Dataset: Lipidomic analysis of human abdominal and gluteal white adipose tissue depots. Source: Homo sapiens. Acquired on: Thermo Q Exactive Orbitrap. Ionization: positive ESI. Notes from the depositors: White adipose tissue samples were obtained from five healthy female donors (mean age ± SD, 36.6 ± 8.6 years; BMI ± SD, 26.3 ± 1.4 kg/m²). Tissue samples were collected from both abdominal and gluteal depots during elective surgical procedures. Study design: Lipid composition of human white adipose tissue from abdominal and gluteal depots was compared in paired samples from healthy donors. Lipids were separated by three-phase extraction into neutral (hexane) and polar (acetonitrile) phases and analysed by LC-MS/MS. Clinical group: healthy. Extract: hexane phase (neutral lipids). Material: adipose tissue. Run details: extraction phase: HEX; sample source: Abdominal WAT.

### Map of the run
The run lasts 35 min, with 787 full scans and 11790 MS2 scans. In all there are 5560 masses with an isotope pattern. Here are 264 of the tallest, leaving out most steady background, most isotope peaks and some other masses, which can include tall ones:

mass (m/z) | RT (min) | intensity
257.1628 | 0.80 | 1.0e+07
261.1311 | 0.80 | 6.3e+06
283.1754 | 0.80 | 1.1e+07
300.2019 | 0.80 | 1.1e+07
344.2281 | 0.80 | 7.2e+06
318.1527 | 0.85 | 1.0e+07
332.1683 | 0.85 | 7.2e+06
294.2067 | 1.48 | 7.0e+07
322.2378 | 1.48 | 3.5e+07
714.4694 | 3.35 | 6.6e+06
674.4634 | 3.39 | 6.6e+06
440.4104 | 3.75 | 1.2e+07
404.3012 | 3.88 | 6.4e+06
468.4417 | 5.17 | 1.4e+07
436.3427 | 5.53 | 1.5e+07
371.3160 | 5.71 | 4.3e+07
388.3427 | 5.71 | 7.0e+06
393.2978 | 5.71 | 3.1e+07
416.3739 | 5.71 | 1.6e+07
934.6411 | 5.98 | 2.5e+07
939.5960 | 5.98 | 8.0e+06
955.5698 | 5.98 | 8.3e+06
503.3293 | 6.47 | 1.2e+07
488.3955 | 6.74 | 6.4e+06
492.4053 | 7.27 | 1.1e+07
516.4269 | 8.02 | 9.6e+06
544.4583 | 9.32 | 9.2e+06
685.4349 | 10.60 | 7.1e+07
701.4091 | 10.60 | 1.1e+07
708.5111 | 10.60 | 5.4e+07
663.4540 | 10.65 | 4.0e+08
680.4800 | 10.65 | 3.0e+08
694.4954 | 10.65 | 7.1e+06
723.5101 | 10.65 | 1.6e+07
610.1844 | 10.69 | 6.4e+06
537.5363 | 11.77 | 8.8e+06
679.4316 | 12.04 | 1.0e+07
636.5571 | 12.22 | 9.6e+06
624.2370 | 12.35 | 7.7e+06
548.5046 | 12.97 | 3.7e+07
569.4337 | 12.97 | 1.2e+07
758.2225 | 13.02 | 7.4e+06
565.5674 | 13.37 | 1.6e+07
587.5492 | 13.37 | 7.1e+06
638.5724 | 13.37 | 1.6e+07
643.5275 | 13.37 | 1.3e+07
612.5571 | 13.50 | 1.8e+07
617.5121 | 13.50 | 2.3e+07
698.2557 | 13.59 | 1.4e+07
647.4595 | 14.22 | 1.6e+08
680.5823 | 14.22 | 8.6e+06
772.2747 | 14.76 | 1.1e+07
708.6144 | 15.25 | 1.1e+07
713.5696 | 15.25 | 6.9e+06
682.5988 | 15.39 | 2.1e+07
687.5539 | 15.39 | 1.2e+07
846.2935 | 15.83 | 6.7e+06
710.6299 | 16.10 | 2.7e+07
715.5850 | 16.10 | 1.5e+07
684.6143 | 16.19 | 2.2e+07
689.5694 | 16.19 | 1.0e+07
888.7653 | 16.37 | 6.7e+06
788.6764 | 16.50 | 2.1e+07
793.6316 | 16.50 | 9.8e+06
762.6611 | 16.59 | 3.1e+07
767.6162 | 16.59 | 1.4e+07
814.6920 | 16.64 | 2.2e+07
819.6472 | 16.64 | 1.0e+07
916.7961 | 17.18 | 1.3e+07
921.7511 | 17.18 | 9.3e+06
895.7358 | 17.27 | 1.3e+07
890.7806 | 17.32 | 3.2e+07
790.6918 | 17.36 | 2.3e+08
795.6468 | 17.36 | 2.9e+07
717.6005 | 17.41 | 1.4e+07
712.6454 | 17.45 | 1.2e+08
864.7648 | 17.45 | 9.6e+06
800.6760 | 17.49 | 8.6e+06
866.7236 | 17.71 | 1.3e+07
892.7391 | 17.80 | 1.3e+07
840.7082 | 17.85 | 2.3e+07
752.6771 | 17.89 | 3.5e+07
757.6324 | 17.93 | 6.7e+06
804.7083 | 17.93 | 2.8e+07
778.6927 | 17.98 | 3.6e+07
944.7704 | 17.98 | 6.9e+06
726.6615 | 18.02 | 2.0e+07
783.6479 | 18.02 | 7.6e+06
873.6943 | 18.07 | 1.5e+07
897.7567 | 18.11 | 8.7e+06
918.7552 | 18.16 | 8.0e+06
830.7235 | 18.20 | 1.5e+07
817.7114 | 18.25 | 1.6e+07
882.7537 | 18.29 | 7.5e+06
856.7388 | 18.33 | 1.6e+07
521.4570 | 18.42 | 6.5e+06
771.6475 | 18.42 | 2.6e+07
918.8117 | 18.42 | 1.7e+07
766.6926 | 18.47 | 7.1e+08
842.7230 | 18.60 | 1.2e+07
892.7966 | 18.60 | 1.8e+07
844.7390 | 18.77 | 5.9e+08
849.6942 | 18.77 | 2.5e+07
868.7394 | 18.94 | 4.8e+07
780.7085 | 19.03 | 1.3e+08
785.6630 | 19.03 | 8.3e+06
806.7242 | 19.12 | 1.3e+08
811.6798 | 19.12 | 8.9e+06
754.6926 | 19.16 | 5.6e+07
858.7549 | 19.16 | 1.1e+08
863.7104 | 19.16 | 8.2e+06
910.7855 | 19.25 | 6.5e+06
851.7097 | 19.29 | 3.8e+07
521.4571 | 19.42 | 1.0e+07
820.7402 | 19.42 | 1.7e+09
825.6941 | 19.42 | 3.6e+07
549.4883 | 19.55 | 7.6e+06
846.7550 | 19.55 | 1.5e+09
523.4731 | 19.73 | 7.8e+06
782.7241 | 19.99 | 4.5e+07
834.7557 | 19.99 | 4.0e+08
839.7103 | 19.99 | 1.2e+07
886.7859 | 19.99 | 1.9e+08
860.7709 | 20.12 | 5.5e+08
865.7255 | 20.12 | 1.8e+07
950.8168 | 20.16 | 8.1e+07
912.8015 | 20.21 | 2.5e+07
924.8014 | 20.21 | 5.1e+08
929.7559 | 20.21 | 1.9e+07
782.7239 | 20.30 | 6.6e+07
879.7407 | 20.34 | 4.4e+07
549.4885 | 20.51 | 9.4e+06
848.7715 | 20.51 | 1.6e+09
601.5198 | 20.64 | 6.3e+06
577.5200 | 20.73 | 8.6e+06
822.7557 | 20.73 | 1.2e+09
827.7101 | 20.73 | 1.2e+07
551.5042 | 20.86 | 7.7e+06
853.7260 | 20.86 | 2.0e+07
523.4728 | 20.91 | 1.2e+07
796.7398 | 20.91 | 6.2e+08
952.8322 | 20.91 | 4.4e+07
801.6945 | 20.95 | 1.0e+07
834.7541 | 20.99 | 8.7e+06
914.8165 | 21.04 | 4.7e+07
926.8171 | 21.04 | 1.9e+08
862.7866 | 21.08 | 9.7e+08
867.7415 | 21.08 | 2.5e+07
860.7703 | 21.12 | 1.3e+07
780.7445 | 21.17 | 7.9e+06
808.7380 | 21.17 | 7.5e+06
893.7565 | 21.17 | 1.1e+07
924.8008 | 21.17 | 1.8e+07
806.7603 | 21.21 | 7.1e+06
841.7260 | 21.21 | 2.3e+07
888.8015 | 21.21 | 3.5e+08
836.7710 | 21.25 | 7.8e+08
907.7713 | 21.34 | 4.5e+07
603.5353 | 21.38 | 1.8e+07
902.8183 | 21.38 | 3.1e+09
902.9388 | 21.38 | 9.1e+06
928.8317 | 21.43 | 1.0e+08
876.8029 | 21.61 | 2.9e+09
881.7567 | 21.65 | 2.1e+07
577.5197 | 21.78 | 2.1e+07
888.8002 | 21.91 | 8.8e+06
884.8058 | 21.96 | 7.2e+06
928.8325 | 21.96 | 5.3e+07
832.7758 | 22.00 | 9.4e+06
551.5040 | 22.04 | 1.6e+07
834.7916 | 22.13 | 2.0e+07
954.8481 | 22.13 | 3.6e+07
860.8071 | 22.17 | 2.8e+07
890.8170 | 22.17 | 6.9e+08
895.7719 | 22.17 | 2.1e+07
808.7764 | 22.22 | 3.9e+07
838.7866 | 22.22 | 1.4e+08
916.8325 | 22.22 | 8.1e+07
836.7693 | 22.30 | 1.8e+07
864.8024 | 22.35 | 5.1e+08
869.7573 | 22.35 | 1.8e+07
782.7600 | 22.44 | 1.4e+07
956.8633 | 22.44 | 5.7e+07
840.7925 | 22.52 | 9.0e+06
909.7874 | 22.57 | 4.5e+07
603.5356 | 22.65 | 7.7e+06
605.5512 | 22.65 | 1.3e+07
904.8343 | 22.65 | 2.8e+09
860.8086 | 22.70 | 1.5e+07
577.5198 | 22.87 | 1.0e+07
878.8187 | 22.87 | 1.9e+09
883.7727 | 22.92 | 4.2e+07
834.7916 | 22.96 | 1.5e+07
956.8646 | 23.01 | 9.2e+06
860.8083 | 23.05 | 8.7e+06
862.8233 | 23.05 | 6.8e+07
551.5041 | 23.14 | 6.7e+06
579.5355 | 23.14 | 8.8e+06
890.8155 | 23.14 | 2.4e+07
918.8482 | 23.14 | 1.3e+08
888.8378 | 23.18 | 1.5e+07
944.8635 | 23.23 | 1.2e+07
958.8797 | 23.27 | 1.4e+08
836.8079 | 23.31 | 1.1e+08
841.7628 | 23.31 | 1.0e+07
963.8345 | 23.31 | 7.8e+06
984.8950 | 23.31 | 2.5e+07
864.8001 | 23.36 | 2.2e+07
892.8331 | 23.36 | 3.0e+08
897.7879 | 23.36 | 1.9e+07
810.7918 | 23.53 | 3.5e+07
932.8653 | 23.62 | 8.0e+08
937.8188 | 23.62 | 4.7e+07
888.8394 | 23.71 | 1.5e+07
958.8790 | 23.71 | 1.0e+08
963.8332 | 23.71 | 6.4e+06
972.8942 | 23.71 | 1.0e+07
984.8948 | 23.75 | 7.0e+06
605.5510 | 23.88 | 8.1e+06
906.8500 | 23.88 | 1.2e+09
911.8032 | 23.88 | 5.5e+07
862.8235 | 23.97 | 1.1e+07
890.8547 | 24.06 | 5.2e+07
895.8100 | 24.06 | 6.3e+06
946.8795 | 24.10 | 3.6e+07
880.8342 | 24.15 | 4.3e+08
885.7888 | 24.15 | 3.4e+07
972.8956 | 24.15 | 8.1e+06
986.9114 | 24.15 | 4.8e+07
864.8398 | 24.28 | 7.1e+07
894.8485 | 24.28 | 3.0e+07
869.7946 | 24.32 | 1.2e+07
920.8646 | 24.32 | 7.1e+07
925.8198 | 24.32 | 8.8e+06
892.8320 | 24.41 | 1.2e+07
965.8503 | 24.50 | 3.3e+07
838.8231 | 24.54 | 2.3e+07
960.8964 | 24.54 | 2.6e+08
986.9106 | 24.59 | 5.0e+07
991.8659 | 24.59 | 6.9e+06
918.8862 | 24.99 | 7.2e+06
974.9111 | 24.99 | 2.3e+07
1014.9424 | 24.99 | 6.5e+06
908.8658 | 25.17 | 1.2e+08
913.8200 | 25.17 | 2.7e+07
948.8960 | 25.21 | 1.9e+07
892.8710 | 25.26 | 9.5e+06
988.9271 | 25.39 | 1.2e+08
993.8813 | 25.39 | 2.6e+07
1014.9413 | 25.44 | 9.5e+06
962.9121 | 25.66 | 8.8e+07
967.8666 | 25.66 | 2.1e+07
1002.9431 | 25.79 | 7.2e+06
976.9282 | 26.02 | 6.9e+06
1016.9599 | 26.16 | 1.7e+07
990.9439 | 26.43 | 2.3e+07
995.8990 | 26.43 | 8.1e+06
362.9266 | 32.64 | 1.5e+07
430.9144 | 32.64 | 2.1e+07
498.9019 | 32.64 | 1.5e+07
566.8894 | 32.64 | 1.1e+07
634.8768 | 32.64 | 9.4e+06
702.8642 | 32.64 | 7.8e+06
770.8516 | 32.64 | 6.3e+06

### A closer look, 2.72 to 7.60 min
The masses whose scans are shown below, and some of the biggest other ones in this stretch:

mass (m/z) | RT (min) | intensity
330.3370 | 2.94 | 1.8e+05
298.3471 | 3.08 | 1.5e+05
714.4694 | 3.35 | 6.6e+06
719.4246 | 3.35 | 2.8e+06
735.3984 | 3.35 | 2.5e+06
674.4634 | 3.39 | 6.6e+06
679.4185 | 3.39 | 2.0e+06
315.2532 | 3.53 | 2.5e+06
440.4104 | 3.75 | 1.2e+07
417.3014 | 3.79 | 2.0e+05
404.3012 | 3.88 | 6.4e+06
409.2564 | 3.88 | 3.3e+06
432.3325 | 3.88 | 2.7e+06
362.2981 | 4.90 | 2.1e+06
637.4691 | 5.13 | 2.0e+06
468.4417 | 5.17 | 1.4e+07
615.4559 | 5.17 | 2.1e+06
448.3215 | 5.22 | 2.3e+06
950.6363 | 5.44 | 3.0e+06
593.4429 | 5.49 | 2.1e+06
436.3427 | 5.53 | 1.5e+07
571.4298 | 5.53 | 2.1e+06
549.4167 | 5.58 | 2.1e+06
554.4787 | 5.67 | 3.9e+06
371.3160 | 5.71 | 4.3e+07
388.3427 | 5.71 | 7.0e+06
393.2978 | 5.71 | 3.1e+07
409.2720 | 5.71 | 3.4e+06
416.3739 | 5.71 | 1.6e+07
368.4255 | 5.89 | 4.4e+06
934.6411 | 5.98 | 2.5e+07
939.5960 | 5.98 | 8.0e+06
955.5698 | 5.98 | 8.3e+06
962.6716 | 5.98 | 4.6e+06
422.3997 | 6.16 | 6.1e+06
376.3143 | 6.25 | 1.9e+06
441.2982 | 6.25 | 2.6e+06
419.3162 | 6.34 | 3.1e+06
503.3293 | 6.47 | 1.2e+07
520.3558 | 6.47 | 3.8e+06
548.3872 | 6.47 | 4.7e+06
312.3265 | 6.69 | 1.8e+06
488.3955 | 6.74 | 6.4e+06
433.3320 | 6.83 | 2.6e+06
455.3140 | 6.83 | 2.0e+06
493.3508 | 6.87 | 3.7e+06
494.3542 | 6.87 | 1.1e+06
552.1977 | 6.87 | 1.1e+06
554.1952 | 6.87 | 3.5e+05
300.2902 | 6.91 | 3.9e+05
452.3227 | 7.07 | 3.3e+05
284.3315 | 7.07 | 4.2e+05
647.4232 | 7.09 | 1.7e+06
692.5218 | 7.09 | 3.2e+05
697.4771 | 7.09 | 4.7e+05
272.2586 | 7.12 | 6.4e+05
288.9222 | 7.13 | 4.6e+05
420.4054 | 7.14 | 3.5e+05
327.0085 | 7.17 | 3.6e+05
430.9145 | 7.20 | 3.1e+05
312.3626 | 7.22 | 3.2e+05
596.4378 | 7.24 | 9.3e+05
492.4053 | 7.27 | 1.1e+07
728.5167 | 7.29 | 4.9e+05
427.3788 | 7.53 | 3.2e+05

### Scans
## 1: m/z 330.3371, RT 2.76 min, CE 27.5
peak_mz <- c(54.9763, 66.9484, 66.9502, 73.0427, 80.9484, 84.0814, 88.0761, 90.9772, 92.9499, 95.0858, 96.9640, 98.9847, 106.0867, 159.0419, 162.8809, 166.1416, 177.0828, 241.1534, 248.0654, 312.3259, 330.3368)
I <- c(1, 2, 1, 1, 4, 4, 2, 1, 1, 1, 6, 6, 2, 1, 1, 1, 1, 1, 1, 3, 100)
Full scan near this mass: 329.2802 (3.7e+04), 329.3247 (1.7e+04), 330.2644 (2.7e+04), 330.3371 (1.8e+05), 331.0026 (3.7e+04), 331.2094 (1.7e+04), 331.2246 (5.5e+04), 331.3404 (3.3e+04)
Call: Tentative composition C20H44NO2+.

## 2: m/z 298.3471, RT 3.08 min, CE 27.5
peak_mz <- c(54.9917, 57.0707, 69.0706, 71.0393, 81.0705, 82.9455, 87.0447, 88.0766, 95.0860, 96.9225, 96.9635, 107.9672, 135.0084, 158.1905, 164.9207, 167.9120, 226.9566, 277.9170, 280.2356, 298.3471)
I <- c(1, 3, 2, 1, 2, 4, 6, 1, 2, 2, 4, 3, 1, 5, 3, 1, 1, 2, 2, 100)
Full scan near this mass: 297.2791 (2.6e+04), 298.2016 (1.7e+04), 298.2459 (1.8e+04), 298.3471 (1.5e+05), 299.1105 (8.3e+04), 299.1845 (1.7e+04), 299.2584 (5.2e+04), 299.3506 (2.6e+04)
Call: Tentative composition C20H44N+.

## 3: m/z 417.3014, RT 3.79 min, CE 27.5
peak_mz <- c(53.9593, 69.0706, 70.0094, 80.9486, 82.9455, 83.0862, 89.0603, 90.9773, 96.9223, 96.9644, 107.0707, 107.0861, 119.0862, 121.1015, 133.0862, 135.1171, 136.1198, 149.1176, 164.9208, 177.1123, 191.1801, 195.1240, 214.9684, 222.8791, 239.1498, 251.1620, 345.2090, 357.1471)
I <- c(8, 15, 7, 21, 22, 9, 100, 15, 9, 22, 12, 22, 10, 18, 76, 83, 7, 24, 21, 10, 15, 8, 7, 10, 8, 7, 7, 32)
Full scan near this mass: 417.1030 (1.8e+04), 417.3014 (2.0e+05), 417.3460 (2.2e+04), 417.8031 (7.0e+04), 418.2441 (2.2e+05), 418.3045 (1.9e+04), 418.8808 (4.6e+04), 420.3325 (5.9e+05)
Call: By mass alone: 149.1176 C7H17O3+, 133.0862 C6H13O3+, 119.0862 C9H11+, 107.0861 C8H11+, 107.0707 C4H11O3+, 89.0603 C4H9O2+, 83.0862 C6H11+, 69.0706 C5H9+.

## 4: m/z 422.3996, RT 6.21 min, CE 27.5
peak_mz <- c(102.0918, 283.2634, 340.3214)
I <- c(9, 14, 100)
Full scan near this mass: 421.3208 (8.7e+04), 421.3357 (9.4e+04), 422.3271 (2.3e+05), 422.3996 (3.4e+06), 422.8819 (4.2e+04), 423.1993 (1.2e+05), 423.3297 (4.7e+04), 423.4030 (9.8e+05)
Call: Ion formula C27H52NO2+; adduct and structure open. (p = 0.96).
Assigned peaks:
102.0918 = C5H12NO+
283.2634 = C18H35O2+ (loss of C9H17N)
340.3214 = C21H42NO2+ (loss of C6H10)

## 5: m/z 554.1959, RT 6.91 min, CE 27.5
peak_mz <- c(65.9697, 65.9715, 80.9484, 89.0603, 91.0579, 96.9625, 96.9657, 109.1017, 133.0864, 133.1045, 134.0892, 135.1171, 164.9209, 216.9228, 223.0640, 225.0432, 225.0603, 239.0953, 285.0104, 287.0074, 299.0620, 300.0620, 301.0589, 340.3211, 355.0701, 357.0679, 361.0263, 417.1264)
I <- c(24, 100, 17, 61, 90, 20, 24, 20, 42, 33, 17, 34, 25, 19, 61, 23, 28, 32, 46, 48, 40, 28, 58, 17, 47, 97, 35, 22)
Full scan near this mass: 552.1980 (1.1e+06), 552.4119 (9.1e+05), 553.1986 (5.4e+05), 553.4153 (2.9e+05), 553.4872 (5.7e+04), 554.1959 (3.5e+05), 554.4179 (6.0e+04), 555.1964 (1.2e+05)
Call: By mass alone: 133.0864 C6H13O3+, 109.1017 C8H13+, 89.0603 C4H9O2+.

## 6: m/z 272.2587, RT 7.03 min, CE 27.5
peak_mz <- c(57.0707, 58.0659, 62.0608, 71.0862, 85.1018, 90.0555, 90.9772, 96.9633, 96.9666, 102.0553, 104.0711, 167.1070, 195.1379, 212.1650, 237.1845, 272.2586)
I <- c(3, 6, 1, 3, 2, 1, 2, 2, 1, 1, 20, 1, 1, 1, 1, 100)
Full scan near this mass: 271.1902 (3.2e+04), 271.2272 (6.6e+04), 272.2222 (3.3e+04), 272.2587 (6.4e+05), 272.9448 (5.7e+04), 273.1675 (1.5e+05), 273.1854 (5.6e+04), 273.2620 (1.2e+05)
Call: Tentatively 2-(Dodecyldimethylammonio)acetate, CCCCCCCCCCCC[N+](C)(C)CC(=O)[O-] or a related isomer (C16H33NO2, [M+H]+). (p = 0.69). Likely class: Carboxylic acids and derivatives.
Assigned peaks:
57.0707 = C4H9+
58.0659 = C3H8N+
62.0608 = C2H8NO+
71.0862 = C5H11+
85.1018 = C6H13+ (loss of C10H21NO2)
90.0555 = C3H8NO2+ (loss of C13H26)
104.0711 = C4H10NO2+ (loss of C12H24)
272.2586 = precursor

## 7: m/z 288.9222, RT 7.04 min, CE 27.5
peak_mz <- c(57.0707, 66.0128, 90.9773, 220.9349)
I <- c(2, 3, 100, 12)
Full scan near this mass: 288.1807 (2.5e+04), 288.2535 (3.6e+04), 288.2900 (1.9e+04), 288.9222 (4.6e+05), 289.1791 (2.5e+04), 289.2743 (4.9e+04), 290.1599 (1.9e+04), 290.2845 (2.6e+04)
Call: Likely inorganic or metal-containing ion. (p = 0.80)

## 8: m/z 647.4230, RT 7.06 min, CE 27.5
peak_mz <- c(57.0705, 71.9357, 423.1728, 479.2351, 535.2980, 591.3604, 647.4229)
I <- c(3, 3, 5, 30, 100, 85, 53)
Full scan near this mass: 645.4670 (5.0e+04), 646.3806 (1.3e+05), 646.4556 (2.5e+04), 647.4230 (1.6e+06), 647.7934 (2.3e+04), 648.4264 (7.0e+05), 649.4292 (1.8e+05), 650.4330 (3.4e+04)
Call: Candidate ion formulas, none certain: C30H63O14+ 0.60. The first would be C30H62O14 as [M+H]+. Under C30H63O14+: fragments: 591.3604 C26H55O14+, 535.2980 C22H47O14+, 479.2351 C18H39O14+, 423.1728 C14H31O14+.

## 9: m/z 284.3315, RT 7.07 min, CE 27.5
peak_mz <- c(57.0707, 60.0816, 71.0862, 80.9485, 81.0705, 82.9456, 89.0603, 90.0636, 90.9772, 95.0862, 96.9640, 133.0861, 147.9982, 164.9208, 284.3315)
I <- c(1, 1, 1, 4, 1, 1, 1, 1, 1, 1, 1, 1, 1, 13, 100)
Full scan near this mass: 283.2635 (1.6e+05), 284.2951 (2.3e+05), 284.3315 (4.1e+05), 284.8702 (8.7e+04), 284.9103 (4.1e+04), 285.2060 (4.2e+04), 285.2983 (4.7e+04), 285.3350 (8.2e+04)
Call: Tentative composition C19H42N+. This spectrum alone may not be enough to confirm it.

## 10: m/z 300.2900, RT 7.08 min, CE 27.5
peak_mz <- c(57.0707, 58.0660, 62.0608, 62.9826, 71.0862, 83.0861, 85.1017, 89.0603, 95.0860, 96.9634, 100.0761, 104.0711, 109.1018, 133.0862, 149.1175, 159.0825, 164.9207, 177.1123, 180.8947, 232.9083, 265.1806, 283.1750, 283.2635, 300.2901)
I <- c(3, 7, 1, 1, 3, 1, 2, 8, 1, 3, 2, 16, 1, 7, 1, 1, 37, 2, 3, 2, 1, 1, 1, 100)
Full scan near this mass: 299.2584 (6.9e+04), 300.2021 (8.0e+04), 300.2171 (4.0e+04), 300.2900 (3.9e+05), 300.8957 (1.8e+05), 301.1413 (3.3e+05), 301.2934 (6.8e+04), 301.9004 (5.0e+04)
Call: Ion formula C18H38NO2+; adduct and structure open.

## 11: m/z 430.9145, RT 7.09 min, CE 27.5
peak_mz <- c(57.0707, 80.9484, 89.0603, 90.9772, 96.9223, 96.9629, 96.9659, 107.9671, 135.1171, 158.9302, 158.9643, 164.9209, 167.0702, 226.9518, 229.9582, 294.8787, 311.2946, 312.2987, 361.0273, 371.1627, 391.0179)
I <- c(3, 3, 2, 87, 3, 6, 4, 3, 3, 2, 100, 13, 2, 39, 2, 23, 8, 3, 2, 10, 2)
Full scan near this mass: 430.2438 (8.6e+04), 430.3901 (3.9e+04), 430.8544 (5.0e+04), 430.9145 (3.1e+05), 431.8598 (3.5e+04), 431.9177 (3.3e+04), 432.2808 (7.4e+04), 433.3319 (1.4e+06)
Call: Likely salt cluster ion. (p = 0.84)

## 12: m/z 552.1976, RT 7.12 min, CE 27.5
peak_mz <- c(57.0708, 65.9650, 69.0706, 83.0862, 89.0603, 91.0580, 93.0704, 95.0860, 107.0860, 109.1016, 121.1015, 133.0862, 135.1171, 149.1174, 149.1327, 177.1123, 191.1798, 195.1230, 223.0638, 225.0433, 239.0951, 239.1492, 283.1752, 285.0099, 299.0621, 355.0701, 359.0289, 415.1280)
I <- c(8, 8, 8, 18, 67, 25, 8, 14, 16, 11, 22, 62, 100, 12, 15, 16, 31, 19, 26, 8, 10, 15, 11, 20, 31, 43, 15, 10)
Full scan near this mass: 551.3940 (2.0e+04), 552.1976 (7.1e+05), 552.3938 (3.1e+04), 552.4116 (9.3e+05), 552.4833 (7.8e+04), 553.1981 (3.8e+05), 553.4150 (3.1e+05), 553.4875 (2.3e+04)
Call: By mass alone: 149.1327 C11H17+, 149.1174 C7H17O3+, 133.0862 C6H13O3+, 109.1016 C8H13+, 107.0860 C8H11+, 95.0860 C7H11+, 93.0704 C7H9+, 89.0603 C4H9O2+, 83.0862 C6H11+, 69.0706 C5H9+. The spectrum may be mixed.

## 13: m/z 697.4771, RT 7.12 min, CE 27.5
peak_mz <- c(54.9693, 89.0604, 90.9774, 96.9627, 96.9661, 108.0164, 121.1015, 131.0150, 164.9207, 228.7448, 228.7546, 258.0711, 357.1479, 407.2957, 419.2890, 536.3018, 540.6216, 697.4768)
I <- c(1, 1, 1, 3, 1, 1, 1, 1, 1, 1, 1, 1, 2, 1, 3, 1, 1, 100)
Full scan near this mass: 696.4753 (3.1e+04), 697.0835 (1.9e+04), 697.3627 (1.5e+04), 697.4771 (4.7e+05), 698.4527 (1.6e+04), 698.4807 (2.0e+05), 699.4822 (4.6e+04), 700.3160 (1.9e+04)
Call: By mass alone: 89.0604 C4H9O2+.

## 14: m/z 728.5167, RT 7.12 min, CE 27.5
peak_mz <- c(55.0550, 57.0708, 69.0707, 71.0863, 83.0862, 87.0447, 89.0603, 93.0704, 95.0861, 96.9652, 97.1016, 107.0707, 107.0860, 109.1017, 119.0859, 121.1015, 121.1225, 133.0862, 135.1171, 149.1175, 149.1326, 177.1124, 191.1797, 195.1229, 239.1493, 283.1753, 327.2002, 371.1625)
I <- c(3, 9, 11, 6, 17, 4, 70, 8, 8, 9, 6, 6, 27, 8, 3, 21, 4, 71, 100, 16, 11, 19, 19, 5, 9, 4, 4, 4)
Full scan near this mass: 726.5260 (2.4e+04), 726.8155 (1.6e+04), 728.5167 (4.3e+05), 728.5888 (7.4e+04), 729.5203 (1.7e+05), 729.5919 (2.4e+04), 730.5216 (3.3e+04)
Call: Tentative composition C36H74NO13+. This spectrum alone may not be enough to confirm it. (p = 0.81).
Assigned peaks:
57.0708 = C4H9+
69.0707 = C5H9+
71.0863 = C5H11+
83.0862 = C6H11+
89.0603 = C4H9O2+
93.0704 = C7H9+
95.0861 = C7H11+
97.1016 = C7H13+
107.0707 = C4H11O3+
107.0860 = C8H11+
109.1017 = C8H13+
133.0862 = C6H13O3+
149.1175 = C7H17O3+
149.1326 = C11H17+
177.1124 = C8H17O4+
191.1797 = C14H23+
195.1229 = C8H19O5+
239.1493 = C10H23O6+
Chance of each structure for C36H70O13 [M+NH4]+:
CCCCCCCCCC(=O)OCCOCCOCCOCCOCCOCCOCCOCCOCCOCCOC(=O)CCCCC (12%)
CCCCC(CC)C(=O)OCCOCCOCCOCCOCCOCCOCCOCCOCCOCCOC(=O)C(CC)CCCC (8%)
CCCCCCCC(=O)OCCOCCOCCOCCOCCOCCOCCOCCOCCOCCOC(=O)C(CC)CCCC (4%)
other (76%)

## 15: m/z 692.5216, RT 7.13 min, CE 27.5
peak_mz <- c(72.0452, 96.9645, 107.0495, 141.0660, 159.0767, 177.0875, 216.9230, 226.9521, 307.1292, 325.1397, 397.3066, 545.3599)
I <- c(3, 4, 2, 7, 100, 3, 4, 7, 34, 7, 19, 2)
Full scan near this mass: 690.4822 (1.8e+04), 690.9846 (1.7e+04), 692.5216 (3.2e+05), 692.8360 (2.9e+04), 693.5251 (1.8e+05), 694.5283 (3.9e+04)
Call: Candidate ion formulas, none certain: C39H70N3O7+ 0.55. Under C39H70N3O7+: assigned ions: 397.3066 C22H41N2O4+, 325.1397 C15H21N2O6+, 307.1292 C15H19N2O5+, 159.0767 C6H11N2O3+, 141.0660 C6H9N2O2+.

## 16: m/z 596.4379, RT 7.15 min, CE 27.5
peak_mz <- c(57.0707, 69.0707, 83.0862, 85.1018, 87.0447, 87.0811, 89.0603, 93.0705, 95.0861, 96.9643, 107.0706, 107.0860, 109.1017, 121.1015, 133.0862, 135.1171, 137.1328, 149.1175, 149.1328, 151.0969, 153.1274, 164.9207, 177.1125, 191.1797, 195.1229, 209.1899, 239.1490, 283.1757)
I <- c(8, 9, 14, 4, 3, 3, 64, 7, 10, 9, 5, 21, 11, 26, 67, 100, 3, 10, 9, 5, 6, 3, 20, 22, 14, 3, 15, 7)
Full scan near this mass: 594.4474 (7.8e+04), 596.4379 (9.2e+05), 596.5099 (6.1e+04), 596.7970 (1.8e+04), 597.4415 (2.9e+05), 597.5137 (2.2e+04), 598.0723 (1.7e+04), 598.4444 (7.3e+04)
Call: Tentative composition C30H62NO10+. (p = 0.52).
Assigned peaks:
57.0707 = C4H9+
69.0707 = C5H9+
83.0862 = C6H11+
89.0603 = C4H9O2+
93.0705 = C7H9+
95.0861 = C7H11+
107.0706 = C4H11O3+
107.0860 = C8H11+
109.1017 = C8H13+
133.0862 = C6H13O3+
149.1175 = C7H17O3+
149.1328 = C11H17+
151.0969 = C6H15O4+
153.1274 = C10H17O+
177.1125 = C8H17O4+
191.1797 = C14H23+
195.1229 = C8H19O5+
239.1490 = C10H23O6+
283.1757 = C12H27O7+

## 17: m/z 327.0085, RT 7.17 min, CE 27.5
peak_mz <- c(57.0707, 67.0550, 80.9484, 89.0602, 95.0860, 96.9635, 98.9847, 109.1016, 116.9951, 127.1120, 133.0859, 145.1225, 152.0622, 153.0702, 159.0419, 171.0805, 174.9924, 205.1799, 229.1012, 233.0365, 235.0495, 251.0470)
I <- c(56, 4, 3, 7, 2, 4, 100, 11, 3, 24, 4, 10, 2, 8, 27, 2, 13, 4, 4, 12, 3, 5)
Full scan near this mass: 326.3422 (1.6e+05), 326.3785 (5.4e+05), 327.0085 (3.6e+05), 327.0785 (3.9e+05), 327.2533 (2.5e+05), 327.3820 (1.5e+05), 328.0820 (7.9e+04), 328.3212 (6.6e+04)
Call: Tentative composition C9H19Cl3O4P+. The spectrum may be mixed.

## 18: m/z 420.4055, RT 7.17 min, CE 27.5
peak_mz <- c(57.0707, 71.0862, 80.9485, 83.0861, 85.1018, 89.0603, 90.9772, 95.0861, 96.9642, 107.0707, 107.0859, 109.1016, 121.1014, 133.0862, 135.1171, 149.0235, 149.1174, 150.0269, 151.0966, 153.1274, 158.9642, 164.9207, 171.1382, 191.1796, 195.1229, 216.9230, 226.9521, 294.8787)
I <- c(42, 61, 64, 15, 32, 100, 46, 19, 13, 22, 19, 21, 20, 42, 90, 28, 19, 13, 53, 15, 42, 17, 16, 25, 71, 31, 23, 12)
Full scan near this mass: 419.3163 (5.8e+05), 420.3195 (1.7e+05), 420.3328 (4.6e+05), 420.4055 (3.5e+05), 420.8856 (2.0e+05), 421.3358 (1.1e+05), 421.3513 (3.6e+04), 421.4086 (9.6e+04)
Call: Tentatively 2-[2-(2-octadecoxyethoxy)ethoxy]ethanol, CCCCCCCCCCCCCCCCCCOCCOCCOCCO or a related isomer (C24H50O4, [M+NH4]+). (p = 0.54) The spectrum may be mixed.
Assigned peaks:
57.0707 = C4H9+
71.0862 = C5H11+
83.0861 = C6H11+
85.1018 = C6H13+
95.0861 = C7H11+
107.0707 = C4H11O3+
107.0859 = C8H11+
109.1016 = C8H13+
149.1174 = C7H17O3+
151.0966 = C6H15O4+
153.1274 = C10H17O+
171.1382 = C10H19O2+
191.1796 = C14H23+

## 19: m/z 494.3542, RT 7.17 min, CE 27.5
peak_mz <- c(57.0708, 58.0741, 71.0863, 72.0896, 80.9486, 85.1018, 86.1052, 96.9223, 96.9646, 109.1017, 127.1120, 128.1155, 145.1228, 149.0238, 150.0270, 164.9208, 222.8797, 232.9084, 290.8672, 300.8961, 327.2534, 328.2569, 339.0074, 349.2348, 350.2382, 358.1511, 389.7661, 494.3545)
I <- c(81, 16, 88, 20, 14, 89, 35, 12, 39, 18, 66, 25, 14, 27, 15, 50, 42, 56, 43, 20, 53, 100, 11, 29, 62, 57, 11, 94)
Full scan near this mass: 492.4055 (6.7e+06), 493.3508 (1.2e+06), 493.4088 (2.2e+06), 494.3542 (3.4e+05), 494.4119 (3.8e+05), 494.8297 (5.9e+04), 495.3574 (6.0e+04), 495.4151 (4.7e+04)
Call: Ion formula C27H50NaO6+; adduct and structure open. The selected precursor is its M+1 isotope peak. The spectrum may be mixed.

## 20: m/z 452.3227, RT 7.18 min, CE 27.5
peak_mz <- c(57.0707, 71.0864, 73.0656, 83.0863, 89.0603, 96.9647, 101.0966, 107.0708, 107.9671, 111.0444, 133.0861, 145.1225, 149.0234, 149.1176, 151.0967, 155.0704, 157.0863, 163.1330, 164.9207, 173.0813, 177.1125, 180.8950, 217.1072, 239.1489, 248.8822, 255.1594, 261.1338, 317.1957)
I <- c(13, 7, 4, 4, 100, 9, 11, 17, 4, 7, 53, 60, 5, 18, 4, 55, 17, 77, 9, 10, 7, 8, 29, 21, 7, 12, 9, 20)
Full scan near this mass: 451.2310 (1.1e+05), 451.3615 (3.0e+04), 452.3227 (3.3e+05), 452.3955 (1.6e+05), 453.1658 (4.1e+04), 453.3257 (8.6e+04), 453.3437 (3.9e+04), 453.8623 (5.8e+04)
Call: Likely Bis[2-(2-butoxyethoxy)ethyl] hexandioate, CCCCOCCOCCOC(=O)CCCCC(=O)OCCOCCOCCCC (C22H42O8, [M+NH4]+). (p = 0.72).
Assigned peaks:
57.0707 = C4H9+ (piece *CCCC)
71.0864 = C5H11+
73.0656 = C4H9O+ (piece *OCCCC)
89.0603 = C4H9O2+
101.0966 = C6H13O+ (piece *CCOCCCC)
107.0708 = C4H11O3+
111.0444 = C6H7O2+
133.0861 = C6H13O3+
145.1225 = C8H17O2+ (piece *CCOCCOCCCC)
149.0234 = C8H5O3+
149.1176 = C7H17O3+
151.0967 = C6H15O4+
155.0704 = C8H11O3+
157.0863 = C8H13O3+
163.1330 = C8H19O3+ (piece *OCCOCCOCCCC)
173.0813 = C8H13O4+
177.1125 = C8H17O4+
217.1072 = C10H17O5+
239.1489 = C10H23O6+
Chance of each structure for C22H42O8 [M+NH4]+:
Bis[2-(2-butoxyethoxy)ethyl] hexandioate, CCCCOCCOCCOC(=O)CCCCC(=O)OCCOCCOCCCC (72%)
other (28%)

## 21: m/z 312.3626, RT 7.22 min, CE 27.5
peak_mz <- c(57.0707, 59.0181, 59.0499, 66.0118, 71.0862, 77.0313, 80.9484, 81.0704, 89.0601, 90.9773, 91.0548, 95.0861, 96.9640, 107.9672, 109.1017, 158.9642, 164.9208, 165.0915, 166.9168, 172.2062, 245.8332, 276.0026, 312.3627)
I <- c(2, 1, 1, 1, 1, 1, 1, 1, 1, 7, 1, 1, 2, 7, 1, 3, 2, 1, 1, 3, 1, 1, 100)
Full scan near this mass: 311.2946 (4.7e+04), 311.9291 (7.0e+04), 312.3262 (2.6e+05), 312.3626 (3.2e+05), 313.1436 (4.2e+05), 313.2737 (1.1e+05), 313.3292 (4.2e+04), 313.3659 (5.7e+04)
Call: By mass alone: 172.2062 C11H26N+, 109.1017 C8H13+, 95.0861 C7H11+, 91.0548 C7H7+, 89.0601 C4H9O2+, 81.0704 C6H9+, 71.0862 C5H11+, 59.0499 C3H7O+, 57.0707 C4H9+. The spectrum may be mixed.

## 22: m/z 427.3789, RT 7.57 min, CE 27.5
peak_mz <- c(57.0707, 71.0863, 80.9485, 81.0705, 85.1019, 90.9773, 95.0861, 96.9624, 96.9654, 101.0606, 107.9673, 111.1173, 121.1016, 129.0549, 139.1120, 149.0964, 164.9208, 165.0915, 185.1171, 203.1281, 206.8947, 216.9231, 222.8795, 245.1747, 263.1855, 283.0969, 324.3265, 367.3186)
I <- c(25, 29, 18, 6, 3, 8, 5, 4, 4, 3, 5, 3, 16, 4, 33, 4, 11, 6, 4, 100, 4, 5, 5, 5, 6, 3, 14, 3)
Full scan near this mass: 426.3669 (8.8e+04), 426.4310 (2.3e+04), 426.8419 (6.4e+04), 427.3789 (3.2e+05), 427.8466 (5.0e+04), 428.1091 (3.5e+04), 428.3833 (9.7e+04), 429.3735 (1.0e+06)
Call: Ion C26H51O4+, likely [M+H]+ of C26H50O4; structure open. (p = 0.99). Likely class: Fatty Acyls.
Assigned peaks:
57.0707 = C4H9+
71.0863 = C5H11+
81.0705 = C6H9+
95.0861 = C7H11+
139.1120 = C9H15O+
149.0964 = C10H13O+
165.0915 = C10H13O2+
203.1281 = C10H19O4+
Chance of each structure for C26H50O4 [M+H]+:
Dioctyl sebacate, CCCCCCCCOC(=O)CCCCCCCCC(=O)OCCCCCCCC (18%)
bis(6-methylheptyl) decanedioate, CC(C)CCCCCOC(=O)CCCCCCCCC(=O)OCCCCCC(C)C (8%)
bis (2ethylhexyl) sebacate, CCCCC(CC)COC(=O)CCCCCCCCC(=O)OCC(CC)CCCC (6%)
other (68%)

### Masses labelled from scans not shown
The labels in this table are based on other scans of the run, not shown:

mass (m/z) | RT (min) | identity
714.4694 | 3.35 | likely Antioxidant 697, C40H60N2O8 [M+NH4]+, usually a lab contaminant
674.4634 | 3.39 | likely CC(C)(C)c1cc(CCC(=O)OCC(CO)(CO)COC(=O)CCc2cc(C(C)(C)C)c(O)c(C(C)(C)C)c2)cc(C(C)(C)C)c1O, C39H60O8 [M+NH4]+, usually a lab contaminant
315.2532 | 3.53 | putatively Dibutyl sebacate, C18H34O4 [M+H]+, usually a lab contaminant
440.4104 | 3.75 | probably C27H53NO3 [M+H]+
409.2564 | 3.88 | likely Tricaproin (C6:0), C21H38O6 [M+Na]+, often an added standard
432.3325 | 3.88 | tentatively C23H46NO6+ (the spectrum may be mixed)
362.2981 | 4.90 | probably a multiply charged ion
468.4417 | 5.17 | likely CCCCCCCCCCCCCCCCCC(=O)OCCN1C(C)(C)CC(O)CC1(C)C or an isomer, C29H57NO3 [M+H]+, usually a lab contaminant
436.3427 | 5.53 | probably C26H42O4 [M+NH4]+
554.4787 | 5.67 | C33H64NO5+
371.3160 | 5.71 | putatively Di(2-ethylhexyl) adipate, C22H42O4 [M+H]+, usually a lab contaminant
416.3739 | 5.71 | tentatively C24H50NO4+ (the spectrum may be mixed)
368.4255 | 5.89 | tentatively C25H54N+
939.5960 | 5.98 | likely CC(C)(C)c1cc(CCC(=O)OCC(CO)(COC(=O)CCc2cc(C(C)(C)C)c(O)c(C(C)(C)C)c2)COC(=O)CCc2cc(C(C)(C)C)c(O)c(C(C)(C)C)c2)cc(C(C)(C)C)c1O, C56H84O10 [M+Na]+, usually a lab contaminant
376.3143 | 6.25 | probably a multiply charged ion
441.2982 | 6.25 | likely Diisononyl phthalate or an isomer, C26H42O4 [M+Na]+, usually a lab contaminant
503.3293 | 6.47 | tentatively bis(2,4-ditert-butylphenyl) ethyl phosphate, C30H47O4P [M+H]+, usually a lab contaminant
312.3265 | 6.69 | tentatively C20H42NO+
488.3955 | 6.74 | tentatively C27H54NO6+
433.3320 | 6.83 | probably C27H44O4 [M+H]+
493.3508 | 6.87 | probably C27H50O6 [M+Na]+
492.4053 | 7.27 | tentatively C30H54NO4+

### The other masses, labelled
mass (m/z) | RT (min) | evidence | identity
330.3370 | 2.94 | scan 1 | tentatively C20H44NO2+
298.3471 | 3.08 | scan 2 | tentatively C20H44N+
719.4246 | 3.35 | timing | probably [M+Na]+ of the molecule that gives 714.4694 (likely Antioxidant 697), usually a lab contaminant
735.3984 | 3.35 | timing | probably [M+K]+ of the molecule that gives 714.4694 (likely Antioxidant 697), usually a lab contaminant
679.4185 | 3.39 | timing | probably [M+Na]+ of the molecule that gives 674.4634 (C39H60O8), usually a lab contaminant
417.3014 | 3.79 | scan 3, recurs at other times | not assigned (perhaps background, or a peak's tail)
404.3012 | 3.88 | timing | probably [M+NH4]+ of the molecule that gives 409.2564 (likely Tricaproin (C6:0)), often an added standard
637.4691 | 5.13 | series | probably a PEG-type polymer or detergent, in a series 44.026 Da apart in neutral mass
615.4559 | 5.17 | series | probably a PEG-type polymer or detergent, in a series 44.026 Da apart in neutral mass
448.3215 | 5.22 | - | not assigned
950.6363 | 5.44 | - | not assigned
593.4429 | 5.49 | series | probably a PEG-type polymer or detergent, in a series 44.026 Da apart in neutral mass
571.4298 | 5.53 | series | probably a PEG-type polymer or detergent, in a series 44.026 Da apart in neutral mass
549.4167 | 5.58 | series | probably a PEG-type polymer or detergent, in a series 44.026 Da apart in neutral mass
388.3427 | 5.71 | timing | probably [M+NH4]+ of the molecule that gives 371.3160 (putatively Di(2-ethylhexyl) adipate), usually a lab contaminant
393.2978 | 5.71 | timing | probably [M+Na]+ of the molecule that gives 371.3160 (putatively Di(2-ethylhexyl) adipate), usually a lab contaminant
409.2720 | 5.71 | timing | probably [M+K]+ of the molecule that gives 371.3160 (putatively Di(2-ethylhexyl) adipate), usually a lab contaminant
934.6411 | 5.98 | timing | probably [M+NH4]+ of the molecule that gives 939.5960 (C56H84O10), usually a lab contaminant
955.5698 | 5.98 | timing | probably [M+K]+ of the molecule that gives 939.5960 (C56H84O10), usually a lab contaminant
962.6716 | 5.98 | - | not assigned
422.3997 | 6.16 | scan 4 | C27H52NO2+
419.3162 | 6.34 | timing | probably [M+H]+ of the molecule that gives 441.2982 (likely Diisononyl phthalate or an isomer), usually a lab contaminant
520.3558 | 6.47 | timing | probably [M+NH4]+ of the molecule that gives 503.3293 (tentatively bis(2,4-ditert-butylphenyl) ethyl phosphate), usually a lab contaminant
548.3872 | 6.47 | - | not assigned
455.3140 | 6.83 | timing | probably [M+Na]+ of the molecule that gives 433.3320 (C27H44O4)
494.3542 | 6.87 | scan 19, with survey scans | probably an isotope peak of 493.3508
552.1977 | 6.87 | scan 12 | not assigned
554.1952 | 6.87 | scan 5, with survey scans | probably an isotope peak of 552.1977
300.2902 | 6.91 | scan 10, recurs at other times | probably C18H38NO2+ (perhaps background, or a peak's tail)
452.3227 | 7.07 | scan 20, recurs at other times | likely Bis[2-(2-butoxyethoxy)ethyl] hexandioate, C22H42O8 [M+NH4]+, usually a lab contaminant (perhaps background, or a peak's tail)
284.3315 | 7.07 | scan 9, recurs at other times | tentatively C19H42N+ (perhaps background, or a peak's tail)
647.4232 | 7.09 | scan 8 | not assigned
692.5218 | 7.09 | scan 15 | not assigned
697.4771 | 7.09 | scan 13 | not assigned
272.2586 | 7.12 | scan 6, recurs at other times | tentatively 2-(Dodecyldimethylammonio)acetate or an isomer, C16H33NO2 [M+H]+, usually a lab contaminant (perhaps background, or a peak's tail)
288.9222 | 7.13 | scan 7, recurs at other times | probably an inorganic or metal-containing ion (perhaps background, or a peak's tail)
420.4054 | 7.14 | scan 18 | tentatively 2-[2-(2-octadecoxyethoxy)ethoxy]ethanol or an isomer, C24H50O4 [M+NH4]+ (the spectrum may be mixed), usually a lab contaminant
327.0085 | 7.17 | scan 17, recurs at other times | tentatively C9H19Cl3O4P+ (the spectrum may be mixed) (perhaps background, or a peak's tail)
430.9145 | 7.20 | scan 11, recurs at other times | probably a salt cluster ion (perhaps background, or a peak's tail)
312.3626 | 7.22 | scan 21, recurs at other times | not assigned (perhaps background, or a peak's tail)
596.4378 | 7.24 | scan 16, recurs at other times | tentatively C30H62NO10+ (perhaps background, or a peak's tail)
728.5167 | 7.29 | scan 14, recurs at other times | tentatively C36H74NO13+ (perhaps background, or a peak's tail)
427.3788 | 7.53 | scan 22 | probably C26H50O4 [M+H]+

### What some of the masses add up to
- At 3.35 min, 3 masses probably come from one molecule, likely Antioxidant 697 (C40H60N2O8), usually a lab contaminant: 714.4694 [M+NH4]+, 719.4246 [M+Na]+ and 735.3984 [M+K]+.
- At 3.39 min, 2 masses probably come from one molecule, likely CC(C)(C)c1cc(CCC(=O)OCC(CO)(CO)COC(=O)CCc2cc(C(C)(C)C)c(O)c(C(C)(C)C)c2)cc(C(C)(C)C)c1O (C39H60O8), usually a lab contaminant: 674.4634 [M+NH4]+ and 679.4185 [M+Na]+.
- At 3.88 min, 2 masses probably come from one molecule, likely Tricaproin (C6:0) (C21H38O6), often an added standard: 409.2564 [M+Na]+ and 404.3012 [M+NH4]+.
- At 5.71 min, 4 masses probably come from one molecule, putatively Di(2-ethylhexyl) adipate (C22H42O4), usually a lab contaminant: 371.3160 [M+H]+, 393.2978 [M+Na]+, 388.3427 [M+NH4]+ and 409.2720 [M+K]+.
- At 5.98 min, 3 masses probably come from one molecule, likely CC(C)(C)c1cc(CCC(=O)OCC(CO)(COC(=O)CCc2cc(C(C)(C)C)c(O)c(C(C)(C)C)c2)COC(=O)CCc2cc(C(C)(C)C)c(O)c(C(C)(C)C)c2)cc(C(C)(C)C)c1O (C56H84O10), usually a lab contaminant: 939.5960 [M+Na]+, 934.6411 [M+NH4]+ and 955.5698 [M+K]+.
- At 6.25 min, 2 masses probably come from one molecule, likely Diisononyl phthalate or an isomer (C26H42O4), usually a lab contaminant: 441.2982 [M+Na]+ and 419.3162 [M+H]+.
- At 6.47 min, 2 masses probably come from one molecule, tentatively bis(2,4-ditert-butylphenyl) ethyl phosphate (C30H47O4P), usually a lab contaminant: 503.3293 [M+H]+ and 520.3558 [M+NH4]+.
- At 6.83 min, 2 masses probably come from one molecule, C27H44O4: 433.3320 [M+H]+ and 455.3140 [M+Na]+.